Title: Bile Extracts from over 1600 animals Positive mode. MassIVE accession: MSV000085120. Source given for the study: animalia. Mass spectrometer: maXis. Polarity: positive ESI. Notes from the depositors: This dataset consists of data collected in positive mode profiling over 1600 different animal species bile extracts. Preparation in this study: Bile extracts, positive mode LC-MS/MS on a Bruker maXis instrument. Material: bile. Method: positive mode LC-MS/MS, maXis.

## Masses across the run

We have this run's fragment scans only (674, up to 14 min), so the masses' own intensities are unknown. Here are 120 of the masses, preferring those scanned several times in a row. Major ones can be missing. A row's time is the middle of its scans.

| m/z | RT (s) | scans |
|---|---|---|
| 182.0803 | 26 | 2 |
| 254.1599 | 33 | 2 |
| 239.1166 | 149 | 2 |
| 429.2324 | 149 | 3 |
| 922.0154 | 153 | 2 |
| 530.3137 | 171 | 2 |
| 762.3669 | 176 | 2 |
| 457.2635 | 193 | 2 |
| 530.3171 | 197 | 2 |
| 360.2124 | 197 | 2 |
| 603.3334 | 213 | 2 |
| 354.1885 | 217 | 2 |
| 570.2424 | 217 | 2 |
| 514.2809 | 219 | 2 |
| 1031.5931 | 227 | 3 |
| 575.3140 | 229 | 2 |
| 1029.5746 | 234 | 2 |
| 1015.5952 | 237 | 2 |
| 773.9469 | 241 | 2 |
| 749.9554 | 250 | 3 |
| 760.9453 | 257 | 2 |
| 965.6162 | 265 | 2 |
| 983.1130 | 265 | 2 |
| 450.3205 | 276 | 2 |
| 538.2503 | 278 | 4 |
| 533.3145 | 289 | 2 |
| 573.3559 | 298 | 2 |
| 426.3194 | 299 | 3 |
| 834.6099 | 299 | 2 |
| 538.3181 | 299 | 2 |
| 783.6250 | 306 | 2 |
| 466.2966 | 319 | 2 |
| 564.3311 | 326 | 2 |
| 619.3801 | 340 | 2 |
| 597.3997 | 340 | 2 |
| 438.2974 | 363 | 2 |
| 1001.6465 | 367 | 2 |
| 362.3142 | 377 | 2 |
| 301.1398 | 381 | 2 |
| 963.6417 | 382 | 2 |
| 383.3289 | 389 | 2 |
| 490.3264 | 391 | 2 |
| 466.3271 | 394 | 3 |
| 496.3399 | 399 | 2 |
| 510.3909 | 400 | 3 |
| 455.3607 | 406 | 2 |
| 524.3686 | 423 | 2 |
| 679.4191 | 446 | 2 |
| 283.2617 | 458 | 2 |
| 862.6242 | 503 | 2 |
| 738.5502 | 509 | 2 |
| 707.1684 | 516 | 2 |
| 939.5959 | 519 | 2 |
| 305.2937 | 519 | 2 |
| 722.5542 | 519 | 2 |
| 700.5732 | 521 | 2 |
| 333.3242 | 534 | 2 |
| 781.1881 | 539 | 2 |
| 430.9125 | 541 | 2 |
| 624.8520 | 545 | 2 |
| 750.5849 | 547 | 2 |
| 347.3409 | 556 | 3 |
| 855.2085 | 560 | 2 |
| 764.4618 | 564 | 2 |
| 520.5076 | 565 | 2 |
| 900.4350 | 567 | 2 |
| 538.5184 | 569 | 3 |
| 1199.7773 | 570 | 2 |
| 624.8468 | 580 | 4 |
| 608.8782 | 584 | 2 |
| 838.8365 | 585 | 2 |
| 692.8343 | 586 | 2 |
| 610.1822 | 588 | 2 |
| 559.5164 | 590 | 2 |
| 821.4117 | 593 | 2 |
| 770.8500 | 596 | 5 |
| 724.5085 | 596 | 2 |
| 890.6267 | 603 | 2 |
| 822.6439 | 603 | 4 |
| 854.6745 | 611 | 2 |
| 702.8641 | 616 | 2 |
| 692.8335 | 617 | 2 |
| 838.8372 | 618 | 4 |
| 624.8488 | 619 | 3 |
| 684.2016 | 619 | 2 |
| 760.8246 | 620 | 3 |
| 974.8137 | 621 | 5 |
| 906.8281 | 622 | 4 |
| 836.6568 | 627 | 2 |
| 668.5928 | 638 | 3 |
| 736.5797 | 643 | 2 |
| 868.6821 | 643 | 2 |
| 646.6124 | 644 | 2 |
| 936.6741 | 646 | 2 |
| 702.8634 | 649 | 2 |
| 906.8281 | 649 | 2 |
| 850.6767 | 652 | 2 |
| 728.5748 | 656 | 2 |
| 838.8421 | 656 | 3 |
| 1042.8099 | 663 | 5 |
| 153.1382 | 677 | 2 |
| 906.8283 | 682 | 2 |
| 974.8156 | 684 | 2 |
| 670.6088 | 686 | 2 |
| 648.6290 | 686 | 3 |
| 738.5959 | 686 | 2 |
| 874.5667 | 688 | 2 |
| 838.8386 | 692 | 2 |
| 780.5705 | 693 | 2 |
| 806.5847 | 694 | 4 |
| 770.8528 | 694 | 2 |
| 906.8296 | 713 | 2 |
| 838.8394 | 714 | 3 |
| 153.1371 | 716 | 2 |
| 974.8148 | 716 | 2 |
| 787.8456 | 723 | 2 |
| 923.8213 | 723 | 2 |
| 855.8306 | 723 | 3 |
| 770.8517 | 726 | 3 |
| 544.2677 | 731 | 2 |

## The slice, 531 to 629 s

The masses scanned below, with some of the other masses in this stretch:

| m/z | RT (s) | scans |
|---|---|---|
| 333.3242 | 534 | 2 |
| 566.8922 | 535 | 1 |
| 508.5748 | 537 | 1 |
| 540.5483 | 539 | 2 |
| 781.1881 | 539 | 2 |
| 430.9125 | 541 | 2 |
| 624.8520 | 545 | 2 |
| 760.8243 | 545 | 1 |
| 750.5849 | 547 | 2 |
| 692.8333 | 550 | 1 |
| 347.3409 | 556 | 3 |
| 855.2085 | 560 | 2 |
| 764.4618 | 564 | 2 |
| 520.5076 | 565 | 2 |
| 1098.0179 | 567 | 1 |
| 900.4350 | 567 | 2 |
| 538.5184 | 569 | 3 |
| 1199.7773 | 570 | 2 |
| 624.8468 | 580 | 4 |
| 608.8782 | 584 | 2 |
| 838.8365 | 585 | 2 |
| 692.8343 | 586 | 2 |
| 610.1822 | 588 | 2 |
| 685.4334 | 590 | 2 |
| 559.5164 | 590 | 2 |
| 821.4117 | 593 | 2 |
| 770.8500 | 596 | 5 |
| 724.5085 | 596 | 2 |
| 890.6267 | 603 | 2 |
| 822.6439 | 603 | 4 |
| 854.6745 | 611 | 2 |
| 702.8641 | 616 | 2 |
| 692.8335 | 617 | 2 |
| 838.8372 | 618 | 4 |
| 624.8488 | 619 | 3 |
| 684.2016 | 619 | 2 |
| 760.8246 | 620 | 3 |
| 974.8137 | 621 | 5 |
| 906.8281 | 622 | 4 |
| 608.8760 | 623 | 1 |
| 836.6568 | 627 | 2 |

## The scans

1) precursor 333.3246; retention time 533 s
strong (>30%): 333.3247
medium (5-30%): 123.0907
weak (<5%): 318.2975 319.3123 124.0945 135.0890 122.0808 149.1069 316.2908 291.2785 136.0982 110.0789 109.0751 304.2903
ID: The ion is C22H41N2+.
Candidates for C22H41N2 [M]+, with the chance of each: N,N-dimethyl-1-pentadecylpyridin-1-ium-4-amine, CCCCCCCCCCCCCCC[n+]1ccc(N(C)C)cc1, p=0.11 | something else, p=0.89

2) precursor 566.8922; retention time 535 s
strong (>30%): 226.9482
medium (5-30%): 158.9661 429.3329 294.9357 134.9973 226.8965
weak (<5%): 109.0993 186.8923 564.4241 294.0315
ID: Reads as salt cluster ion.

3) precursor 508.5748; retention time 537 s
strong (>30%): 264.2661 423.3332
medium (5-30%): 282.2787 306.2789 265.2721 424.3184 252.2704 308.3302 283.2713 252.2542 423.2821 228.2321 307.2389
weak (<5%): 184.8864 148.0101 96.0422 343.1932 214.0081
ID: Tentative composition C35H74N+. A better scan would help confirm this.

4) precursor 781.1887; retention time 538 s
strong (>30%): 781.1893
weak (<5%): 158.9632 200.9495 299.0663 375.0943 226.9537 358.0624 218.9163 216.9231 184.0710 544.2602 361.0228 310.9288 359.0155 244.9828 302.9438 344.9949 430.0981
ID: Reads as siloxane background ion. A better scan would help confirm this.

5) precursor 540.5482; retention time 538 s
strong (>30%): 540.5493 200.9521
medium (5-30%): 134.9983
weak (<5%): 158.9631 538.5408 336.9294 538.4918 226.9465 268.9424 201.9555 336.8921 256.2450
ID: Reads as inorganic or metal-containing ion. A better scan would help confirm this.

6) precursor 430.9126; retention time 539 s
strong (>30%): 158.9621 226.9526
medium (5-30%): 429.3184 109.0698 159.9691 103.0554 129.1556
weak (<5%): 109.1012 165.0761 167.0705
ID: Reads as salt cluster ion.

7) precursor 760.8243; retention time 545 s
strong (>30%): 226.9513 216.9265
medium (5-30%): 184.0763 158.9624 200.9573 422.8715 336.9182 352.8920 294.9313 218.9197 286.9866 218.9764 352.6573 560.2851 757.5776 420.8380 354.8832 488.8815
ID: Reads as salt cluster ion (C10H10O20ClNa12+).

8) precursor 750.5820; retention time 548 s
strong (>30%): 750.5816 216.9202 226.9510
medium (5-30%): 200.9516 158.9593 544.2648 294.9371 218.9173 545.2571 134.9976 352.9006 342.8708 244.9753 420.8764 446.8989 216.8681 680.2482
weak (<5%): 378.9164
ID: Tentative composition C44H80NO8+. A better scan would help confirm this. Some main peaks are unassigned, so the spectrum may be mixed.

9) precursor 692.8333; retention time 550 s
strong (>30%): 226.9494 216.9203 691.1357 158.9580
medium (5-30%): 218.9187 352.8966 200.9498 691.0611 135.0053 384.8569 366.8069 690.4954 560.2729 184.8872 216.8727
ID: Reads as inorganic or metal-containing ion.

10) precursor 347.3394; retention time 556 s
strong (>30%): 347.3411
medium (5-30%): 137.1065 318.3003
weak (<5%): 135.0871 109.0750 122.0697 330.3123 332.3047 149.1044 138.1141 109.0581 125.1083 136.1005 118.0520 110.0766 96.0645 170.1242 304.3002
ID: Losses from the precursor: NH3 to 330.3123. Tentative formulas, best first: C23H43N2+ 0.75. If right, neutral C23H42N2, [M+H]+. Assuming C23H43N2+: peaks explained: 330.3123 C23H40N+, 137.1065 C8H13N2+, 109.0750 C6H9N2+.

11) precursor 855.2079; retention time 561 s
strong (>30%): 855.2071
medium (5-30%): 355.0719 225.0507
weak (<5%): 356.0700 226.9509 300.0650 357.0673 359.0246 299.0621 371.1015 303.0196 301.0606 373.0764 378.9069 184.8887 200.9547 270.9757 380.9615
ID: Tentative composition C42H40NaO18+. A better scan would help confirm this.

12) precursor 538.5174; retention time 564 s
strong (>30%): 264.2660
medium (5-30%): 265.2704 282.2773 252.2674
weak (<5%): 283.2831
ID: The fragments point to ceramide: Cer 18:1;O2/16:0, C34H67NO3, [M+H]+. Double-bond positions are not determined.

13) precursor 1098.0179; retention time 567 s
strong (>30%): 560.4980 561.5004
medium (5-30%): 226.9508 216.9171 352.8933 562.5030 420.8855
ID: Comes out with scan 12, and together they fit one molecule, C34H67NO3, as [M+H]+ there and [2M+Na]+ here. So this ion is probably C68H134N2NaO6+.

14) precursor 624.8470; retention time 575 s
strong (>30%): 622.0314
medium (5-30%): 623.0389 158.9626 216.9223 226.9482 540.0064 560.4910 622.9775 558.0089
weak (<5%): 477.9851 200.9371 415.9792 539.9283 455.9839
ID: Reads as inorganic or metal-containing ion. A better scan would help confirm this.

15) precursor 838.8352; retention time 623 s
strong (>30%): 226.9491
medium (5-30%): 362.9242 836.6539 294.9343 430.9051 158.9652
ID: Reads as salt cluster ion.

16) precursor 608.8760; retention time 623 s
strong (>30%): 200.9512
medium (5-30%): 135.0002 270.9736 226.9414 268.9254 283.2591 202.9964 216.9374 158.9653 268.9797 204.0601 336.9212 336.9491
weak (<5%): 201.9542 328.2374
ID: Reads as inorganic or metal-containing ion.

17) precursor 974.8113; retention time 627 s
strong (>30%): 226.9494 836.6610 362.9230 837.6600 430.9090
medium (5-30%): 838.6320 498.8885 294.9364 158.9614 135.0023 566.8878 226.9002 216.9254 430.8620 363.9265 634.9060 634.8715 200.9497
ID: Tentative composition C63H108NO6+. A better scan would help confirm this. Some main peaks are unassigned, so the spectrum may be mixed.

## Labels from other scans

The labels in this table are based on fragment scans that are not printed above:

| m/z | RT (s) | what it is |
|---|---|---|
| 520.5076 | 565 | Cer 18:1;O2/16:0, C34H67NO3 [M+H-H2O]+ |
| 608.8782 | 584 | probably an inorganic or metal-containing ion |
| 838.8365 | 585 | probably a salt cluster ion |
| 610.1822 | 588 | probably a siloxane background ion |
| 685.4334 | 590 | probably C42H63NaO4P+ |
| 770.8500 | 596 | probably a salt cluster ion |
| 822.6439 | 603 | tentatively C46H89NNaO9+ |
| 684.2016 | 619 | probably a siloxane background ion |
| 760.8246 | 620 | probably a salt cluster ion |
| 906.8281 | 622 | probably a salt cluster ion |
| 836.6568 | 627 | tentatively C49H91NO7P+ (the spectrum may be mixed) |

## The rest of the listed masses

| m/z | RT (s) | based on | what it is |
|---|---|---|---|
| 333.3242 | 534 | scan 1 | C22H41N2+ |
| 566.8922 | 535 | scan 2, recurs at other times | probably a salt cluster ion (perhaps background, or a peak's tail) |
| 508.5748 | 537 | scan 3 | tentatively C35H74N+ |
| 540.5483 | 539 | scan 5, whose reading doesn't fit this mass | unlabelled |
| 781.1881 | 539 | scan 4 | probably a siloxane background ion |
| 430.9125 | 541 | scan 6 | probably a salt cluster ion |
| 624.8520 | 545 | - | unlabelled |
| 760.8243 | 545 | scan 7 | probably a salt cluster ion |
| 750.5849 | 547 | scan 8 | tentatively C44H80NO8+ (the spectrum may be mixed) |
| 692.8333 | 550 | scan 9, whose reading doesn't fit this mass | unlabelled |
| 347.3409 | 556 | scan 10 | unlabelled |
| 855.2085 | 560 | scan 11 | tentatively C42H40NaO18+ |
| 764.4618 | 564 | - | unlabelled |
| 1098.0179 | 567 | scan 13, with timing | probably [2M+Na]+ of the molecule that gives 538.5184 (Cer 18:1;O2/16:0) |
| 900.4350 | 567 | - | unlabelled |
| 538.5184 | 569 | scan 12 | Cer 18:1;O2/16:0, C34H67NO3 [M+H]+ |
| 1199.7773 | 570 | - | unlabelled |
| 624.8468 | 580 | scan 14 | probably an inorganic or metal-containing ion |
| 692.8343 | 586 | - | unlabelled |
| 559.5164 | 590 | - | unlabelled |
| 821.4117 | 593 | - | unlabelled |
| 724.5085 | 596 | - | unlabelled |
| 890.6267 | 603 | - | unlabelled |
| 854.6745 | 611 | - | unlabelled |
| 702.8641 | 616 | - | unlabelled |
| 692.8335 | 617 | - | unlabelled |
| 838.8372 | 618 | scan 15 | probably a salt cluster ion |
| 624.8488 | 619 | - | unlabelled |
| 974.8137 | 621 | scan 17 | tentatively C63H108NO6+ (the spectrum may be mixed) |
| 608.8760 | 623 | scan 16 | probably an inorganic or metal-containing ion |

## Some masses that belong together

- At 569 s, 2 masses probably come from one molecule, Cer 18:1;O2/16:0 (C34H67NO3): 538.5184 [M+H]+ and 1098.0179 [2M+Na]+.